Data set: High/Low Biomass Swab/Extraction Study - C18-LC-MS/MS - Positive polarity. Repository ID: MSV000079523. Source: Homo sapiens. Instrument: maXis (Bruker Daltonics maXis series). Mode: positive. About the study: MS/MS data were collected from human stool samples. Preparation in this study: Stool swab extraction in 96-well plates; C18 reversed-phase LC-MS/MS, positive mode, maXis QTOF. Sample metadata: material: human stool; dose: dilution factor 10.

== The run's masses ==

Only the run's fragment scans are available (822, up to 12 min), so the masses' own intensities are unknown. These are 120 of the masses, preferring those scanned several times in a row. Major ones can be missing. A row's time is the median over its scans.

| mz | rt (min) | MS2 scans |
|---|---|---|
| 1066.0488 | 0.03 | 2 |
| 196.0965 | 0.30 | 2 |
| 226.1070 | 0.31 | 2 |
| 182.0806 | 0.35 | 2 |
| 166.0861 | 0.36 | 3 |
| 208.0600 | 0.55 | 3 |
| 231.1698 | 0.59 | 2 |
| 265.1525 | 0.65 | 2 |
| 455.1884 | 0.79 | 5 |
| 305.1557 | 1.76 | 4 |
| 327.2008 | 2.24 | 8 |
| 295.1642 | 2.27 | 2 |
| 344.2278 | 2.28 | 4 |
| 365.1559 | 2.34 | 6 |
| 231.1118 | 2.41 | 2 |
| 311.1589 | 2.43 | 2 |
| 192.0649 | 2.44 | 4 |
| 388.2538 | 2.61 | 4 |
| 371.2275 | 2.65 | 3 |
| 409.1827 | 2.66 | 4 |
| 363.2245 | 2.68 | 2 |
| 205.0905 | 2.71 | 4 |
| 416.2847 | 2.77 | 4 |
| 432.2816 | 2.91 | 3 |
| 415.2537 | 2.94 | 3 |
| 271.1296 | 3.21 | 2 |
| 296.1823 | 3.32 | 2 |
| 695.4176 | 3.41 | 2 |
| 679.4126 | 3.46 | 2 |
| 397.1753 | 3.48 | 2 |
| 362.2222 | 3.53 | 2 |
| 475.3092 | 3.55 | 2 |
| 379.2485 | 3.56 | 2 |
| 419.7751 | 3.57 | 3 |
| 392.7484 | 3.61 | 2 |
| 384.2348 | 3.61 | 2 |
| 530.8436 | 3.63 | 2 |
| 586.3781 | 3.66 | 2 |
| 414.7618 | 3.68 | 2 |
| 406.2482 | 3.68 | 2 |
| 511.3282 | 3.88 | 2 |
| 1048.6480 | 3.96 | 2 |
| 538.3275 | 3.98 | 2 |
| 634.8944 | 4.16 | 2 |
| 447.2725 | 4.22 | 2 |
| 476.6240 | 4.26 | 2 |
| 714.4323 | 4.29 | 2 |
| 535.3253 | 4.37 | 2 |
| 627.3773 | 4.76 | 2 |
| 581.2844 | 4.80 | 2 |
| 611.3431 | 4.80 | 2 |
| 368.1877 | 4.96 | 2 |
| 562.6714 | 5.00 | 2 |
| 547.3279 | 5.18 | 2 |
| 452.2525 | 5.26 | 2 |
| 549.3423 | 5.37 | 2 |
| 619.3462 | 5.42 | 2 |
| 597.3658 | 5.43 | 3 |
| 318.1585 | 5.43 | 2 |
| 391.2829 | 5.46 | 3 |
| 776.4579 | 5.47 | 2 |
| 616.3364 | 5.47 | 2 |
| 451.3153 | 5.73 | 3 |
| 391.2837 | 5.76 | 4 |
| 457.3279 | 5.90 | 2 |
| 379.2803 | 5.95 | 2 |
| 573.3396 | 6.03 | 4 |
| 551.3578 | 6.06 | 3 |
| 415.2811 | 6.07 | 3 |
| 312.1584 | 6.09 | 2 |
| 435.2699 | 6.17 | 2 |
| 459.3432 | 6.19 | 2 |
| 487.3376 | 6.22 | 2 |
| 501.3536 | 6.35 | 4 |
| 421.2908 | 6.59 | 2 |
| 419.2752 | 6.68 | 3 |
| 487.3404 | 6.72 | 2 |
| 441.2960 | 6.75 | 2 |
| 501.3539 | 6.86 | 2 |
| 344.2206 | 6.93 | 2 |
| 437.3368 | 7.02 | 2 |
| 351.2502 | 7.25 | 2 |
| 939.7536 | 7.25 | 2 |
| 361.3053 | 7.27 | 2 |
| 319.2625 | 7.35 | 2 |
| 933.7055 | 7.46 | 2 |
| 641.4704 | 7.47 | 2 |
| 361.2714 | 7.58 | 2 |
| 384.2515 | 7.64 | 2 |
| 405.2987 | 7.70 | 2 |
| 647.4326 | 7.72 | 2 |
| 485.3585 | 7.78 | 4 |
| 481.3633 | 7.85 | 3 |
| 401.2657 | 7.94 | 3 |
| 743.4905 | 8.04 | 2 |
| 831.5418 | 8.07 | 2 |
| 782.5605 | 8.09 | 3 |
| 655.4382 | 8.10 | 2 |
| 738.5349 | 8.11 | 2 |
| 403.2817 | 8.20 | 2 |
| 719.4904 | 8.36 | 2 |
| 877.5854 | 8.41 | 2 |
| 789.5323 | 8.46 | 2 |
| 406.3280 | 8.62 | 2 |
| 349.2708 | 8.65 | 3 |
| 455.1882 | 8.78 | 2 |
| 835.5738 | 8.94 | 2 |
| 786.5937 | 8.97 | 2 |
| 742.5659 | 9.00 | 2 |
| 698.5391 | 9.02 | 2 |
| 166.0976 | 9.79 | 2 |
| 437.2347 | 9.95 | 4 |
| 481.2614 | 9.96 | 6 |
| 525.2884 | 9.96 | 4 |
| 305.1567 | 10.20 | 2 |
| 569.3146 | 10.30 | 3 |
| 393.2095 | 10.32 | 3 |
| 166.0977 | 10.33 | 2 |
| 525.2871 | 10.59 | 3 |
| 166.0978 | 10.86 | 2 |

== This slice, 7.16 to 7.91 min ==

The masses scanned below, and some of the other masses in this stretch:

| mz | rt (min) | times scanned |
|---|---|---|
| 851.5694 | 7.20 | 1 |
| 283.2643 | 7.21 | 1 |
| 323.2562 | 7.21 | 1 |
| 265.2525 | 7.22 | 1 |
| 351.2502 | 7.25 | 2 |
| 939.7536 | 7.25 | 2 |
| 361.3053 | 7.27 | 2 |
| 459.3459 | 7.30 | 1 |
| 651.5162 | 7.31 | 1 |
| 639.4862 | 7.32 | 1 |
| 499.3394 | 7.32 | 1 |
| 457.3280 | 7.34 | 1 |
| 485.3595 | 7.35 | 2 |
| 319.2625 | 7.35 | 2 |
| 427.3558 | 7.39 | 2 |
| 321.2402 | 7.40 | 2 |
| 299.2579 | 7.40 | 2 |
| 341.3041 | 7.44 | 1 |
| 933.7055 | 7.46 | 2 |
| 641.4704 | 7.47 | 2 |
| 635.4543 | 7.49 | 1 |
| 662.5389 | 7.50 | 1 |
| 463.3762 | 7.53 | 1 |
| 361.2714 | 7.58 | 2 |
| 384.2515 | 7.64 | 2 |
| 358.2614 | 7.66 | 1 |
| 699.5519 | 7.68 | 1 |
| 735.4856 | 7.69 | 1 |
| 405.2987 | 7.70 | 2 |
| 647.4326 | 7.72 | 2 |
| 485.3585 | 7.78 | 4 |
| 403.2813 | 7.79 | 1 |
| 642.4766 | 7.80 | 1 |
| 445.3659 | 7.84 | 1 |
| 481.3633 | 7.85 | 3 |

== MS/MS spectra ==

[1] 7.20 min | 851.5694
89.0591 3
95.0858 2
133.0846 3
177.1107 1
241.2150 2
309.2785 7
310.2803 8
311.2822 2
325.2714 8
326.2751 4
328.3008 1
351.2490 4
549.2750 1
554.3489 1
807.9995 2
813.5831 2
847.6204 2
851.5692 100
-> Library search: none. No formula scored well. By mass alone: 95.0858 C7H11+, 89.0591 C4H9O2+. Commonly read as 89.0591 (polyethylene glycol unit), though other structures fit.

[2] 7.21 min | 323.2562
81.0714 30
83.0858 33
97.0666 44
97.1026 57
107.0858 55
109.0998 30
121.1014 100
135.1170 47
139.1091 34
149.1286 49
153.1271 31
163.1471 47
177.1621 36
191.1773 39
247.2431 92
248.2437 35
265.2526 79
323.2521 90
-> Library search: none. No formula scored well. By mass alone: 163.1471 C12H19+, 153.1271 C10H17O+, 121.1014 C9H13+, 107.0858 C8H11+, 83.0858 C6H11+.

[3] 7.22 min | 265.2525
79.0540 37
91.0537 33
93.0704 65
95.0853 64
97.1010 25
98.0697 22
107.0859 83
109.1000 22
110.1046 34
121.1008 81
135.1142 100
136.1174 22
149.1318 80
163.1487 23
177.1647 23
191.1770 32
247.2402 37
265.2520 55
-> Ion formula probably C18H33O+.
Peak formulas, by exact mass: 265.2520 precursor; 247.2402 C18H31+ (H2O lost); 149.1318 C11H17+ (C7H16O lost); 121.1008 C9H13+ (C9H20O lost); 109.1000 C8H13+ (C10H20O lost); 107.0859 C8H11+ (C10H22O lost); 97.1010 C7H13+ (C11H20O lost); 95.0853 C7H11+ (C11H22O lost); 93.0704 C7H9+ (C11H24O lost); 91.0537 C7H7+; 79.0540 C6H7+ (C12H26O lost)

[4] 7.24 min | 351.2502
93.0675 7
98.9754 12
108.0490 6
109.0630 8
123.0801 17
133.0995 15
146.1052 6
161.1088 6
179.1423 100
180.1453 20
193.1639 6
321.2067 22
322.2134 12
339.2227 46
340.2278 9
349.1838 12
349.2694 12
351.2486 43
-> Ion formula probably C19H36NaO4+. Another ion of the same compound would help confirm this.

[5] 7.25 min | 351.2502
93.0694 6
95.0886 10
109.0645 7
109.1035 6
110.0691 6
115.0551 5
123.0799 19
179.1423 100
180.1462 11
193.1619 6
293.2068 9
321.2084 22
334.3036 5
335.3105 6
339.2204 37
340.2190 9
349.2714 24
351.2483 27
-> Ion formula probably C19H36NaO4+. Another ion of the same compound would help confirm this.
Peak formulas, by exact mass: 351.2483 precursor; 293.2068 C16H30NaO3+ (C3H6O lost); 179.1423 C12H19O+; 123.0799 C8H11O+; 109.0645 C7H9O+; 93.0694 C7H9+

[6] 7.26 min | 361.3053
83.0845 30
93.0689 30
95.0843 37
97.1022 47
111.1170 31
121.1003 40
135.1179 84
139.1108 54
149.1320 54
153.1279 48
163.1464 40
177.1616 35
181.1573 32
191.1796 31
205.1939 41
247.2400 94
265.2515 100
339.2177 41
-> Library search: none. No formula scored well. By mass alone: 149.1320 C11H17+, 121.1003 C9H13+, 111.1170 C8H15+, 95.0843 C7H11+, 93.0689 C7H9+, 83.0845 C6H11+.

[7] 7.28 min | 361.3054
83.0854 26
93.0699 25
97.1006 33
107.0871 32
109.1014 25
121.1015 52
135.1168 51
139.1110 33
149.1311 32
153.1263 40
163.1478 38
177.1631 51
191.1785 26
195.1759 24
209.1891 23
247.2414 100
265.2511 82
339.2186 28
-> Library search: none. Candidate ion formulas, none certain: C19H41N2O4+ 0.16. By mass alone: 149.1311 C11H17+, 135.1168 C10H15+, 121.1015 C9H13+, 109.1014 C8H13+, 97.1006 C7H13+, 93.0699 C7H9+, 83.0854 C6H11+.

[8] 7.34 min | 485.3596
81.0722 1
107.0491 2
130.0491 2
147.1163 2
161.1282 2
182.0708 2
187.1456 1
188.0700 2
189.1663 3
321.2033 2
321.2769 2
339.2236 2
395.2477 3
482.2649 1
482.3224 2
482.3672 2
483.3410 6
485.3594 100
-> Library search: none. No formula scored well. By mass alone: 147.1163 C11H15+, 130.0491 C5H8NO3+, 107.0491 C7H7O+.

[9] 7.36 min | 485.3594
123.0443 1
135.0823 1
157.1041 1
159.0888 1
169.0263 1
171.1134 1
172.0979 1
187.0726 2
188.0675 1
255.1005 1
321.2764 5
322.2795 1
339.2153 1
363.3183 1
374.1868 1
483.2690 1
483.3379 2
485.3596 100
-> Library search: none. No formula scored well. By mass alone: 123.0443 C7H7O2+.

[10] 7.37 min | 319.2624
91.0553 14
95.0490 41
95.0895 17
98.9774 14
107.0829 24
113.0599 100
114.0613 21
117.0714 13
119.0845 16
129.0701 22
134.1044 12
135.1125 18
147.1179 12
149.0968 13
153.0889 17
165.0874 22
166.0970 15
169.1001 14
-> Ion formula probably C21H35O2+.

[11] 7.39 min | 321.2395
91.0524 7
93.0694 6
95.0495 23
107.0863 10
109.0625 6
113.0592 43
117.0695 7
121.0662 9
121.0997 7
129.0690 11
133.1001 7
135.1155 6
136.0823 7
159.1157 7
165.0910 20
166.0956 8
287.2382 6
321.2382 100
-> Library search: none. No formula scored well. By mass alone: 159.1157 C12H15+, 135.1155 C10H15+, 133.1001 C10H13+, 121.0997 C9H13+, 117.0695 C9H9+, 95.0495 C6H7O+, 93.0694 C7H9+.

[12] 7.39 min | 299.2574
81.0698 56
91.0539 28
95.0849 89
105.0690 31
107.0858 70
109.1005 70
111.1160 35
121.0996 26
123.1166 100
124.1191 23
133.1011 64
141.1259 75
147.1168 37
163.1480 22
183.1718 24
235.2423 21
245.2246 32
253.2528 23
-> Composition C18H35O3+; not identified further.
Peak formulas, by exact mass: 253.2528 C17H33O+ (CH2O2 lost); 245.2246 C18H29+ (3 H2O lost); 235.2423 C17H31+ (CH2O2 + H2O lost); 163.1480 C12H19+; 147.1168 C11H15+; 141.1259 C9H17O+ (C9H18O2 lost); 133.1011 C10H13+; 123.1166 C9H15+ (C9H20O3 lost); 111.1160 C8H15+ (C10H20O3 lost); 109.1005 C8H13+ (C10H22O3 lost); 107.0858 C8H11+; 105.0690 C8H9+; 95.0849 C7H11+; 91.0539 C7H7+; 81.0698 C6H9+

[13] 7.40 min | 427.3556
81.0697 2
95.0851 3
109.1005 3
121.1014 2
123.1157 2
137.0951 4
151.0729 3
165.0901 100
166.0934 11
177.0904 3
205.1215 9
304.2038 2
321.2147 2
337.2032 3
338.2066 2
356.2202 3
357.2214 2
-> Likely formula C29H46O2 ([M+H]+, ion C29H47O2+).
Peak formulas, by exact mass: 205.1215 C13H17O2+; 165.0901 C10H13O2+; 137.0951 C9H13O+
Chance of each structure for C29H46O2 [M+H]+: CC(C)=CCCC(C)=CCCC(C)CCCC1(C)CCc2c(C)c(O)c(C)c(C)c2O1 0.44; CC(C)=CCCC(C)=CCCC(C)=CCCC(C)CCc1c(C)c(O)c(C)c(C)c1O 0.08; not listed 0.48

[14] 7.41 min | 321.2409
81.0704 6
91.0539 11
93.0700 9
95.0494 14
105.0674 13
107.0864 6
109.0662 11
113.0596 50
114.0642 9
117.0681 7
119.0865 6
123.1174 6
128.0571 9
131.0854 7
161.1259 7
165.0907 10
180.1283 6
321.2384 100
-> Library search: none. Candidate ion formulas, none certain: C20H33O3+ 0.59. Under C20H33O3+: assigned ions: 165.0907 C10H13O2+, 131.0854 C10H11+, 113.0596 C6H9O2+, 95.0494 C6H7O+, 93.0700 C7H9+, 91.0539 C7H7+, 81.0704 C6H9+.

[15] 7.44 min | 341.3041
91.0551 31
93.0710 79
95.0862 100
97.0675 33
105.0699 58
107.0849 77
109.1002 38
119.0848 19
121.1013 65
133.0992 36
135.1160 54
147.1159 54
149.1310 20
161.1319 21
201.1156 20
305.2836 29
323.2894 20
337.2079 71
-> Ion formula probably C21H41O3+.

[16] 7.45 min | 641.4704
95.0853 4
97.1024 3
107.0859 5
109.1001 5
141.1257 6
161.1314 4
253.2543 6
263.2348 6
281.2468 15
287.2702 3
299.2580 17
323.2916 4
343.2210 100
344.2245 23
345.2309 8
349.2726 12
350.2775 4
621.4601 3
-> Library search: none. No formula scored well. By mass alone: 109.1001 C8H13+, 107.0859 C8H11+.

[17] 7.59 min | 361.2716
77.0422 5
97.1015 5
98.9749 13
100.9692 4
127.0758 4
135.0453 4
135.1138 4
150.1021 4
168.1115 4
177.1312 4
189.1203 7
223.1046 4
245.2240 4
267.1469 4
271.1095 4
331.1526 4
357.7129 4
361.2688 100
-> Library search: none. No formula scored well. By mass alone: 97.1015 C7H13+.

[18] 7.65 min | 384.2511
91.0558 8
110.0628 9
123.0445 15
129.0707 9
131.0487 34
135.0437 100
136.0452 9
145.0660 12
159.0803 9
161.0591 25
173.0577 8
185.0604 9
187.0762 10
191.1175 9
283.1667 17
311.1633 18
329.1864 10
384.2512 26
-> Composition C24H34NO3+; not identified further.
Peak formulas, by exact mass: 384.2512 precursor; 311.1633 C20H23O3+ (C4H11N lost); 283.1667 C19H23O2+ (C5H11NO lost); 161.0591 C10H9O2+; 159.0803 C11H11O+; 135.0437 C8H7O2+; 131.0487 C9H7O+; 123.0445 C7H7O2+

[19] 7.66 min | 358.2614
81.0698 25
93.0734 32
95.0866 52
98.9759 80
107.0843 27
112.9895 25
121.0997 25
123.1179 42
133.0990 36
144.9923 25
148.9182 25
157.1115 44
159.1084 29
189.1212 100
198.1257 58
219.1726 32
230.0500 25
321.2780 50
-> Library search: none. No formula scored well. By mass alone: 107.0843 C8H11+, 81.0698 C6H9+.

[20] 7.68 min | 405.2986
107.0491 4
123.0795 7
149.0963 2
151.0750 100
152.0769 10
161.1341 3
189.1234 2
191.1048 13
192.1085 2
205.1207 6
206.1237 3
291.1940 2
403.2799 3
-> [M+H]+ of C25H40O4; a weak lead is 11'-Carboxy-gamma-chromanol, Cc1c(O)cc2c(c1C)OC(C)(CCCC(C)CCCC(C)CCC(=O)O)CC2 or something close to it.
Peak formulas, by exact mass: 205.1207 C13H17O2+; 191.1048 C12H15O2+; 151.0750 C9H11O2+; 123.0795 C8H11O+

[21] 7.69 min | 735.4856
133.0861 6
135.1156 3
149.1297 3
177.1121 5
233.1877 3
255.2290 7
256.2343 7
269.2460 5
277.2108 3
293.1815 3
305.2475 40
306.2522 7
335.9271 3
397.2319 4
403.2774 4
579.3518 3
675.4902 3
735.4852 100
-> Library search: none. No formula scored well. By mass alone: 135.1156 C10H15+, 133.0861 C6H13O3+. Commonly read as 133.0861 (polyethylene glycol unit), though other structures fit.

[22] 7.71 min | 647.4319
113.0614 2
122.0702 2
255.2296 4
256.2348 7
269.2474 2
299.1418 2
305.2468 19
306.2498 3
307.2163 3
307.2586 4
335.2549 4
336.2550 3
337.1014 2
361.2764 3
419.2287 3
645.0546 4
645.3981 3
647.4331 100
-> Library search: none. No formula scored well. By mass alone: 122.0702 C6H8N3+.

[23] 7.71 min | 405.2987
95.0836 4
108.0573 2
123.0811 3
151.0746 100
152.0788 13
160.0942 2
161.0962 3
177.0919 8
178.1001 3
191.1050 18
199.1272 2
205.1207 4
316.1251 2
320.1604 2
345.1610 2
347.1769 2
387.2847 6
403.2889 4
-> [M+H]+ of C25H40O4; a weak lead is 11'-Carboxy-gamma-chromanol, Cc1c(O)cc2c(c1C)OC(C)(CCCC(C)CCCC(C)CCC(=O)O)CC2 or something close to it. This scan alone may not settle the call.
Peak formulas, by exact mass: 205.1207 C13H17O2+; 191.1050 C12H15O2+; 151.0746 C9H11O2+

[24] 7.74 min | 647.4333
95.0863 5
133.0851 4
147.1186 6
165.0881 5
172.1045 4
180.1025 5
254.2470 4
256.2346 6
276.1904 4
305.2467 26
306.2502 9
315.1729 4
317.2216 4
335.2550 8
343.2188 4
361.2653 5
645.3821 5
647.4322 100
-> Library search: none. No formula scored well.

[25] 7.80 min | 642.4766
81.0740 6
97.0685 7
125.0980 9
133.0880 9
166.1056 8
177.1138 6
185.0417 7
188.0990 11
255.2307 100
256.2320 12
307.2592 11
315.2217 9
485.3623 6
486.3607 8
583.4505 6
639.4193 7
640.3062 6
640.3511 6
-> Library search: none. No formula scored well.

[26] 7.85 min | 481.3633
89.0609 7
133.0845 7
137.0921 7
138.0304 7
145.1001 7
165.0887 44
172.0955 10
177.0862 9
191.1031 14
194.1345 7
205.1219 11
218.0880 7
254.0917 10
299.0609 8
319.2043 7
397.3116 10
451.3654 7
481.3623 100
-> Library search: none. No formula scored well. By mass alone: 145.1001 C11H13+.

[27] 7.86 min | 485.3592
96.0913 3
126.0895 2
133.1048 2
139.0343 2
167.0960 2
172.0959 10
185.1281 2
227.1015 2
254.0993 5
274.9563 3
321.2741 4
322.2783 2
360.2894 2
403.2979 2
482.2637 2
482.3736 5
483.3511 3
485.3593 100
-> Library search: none. No formula scored well.

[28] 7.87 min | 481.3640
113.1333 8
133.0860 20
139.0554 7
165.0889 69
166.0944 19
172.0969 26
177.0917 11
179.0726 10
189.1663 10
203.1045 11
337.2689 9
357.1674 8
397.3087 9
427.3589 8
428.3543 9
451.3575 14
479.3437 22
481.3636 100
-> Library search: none. No formula scored well. By mass alone: 172.0969 C8H14NO3+, 133.0860 C6H13O3+. Commonly read as 133.0860 (polyethylene glycol unit), though other structures fit.

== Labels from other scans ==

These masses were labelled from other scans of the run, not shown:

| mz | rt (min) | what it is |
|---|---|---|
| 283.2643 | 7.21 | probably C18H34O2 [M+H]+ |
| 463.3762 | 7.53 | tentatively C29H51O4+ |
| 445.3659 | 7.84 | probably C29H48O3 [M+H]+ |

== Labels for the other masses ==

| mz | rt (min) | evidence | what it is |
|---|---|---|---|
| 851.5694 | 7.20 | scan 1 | unknown |
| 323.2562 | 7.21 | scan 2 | unknown |
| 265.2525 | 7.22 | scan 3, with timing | probably [M+H-H2O]+ of the molecule that gives 283.2643 (C18H34O2) |
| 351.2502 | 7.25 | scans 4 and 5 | tentatively C19H36NaO4+ |
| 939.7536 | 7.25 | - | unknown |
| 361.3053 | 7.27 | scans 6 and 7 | unknown |
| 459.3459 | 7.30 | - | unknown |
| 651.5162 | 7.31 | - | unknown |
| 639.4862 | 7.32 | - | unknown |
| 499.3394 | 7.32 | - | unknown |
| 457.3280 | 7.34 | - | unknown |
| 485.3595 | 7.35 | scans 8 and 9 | unknown |
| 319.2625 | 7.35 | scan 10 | tentatively C21H35O2+ |
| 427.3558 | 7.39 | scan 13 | probably C29H46O2 [M+H]+ |
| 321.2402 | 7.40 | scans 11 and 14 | unknown |
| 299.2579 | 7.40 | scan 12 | C18H35O3+ |
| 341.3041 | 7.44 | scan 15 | tentatively C21H41O3+ |
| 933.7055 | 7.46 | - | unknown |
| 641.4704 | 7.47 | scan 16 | unknown |
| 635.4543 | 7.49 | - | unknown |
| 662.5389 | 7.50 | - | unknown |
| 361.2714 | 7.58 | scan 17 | unknown |
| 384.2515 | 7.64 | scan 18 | C24H34NO3+ |
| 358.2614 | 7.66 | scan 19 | unknown |
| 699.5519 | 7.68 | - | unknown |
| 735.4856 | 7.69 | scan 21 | unknown |
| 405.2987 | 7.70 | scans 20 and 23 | tentatively 11'-Carboxy-gamma-chromanol or an isomer, C25H40O4 [M+H]+ |
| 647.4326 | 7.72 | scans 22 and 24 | unknown |
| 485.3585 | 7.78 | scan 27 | unknown |
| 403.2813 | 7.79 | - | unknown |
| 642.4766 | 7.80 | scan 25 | unknown |
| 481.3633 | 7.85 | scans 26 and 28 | unknown |

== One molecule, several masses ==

- At 7.21 min, 2 masses probably come from one molecule, C18H34O2: 283.2643 [M+H]+ and 265.2525 [M+H-H2O]+.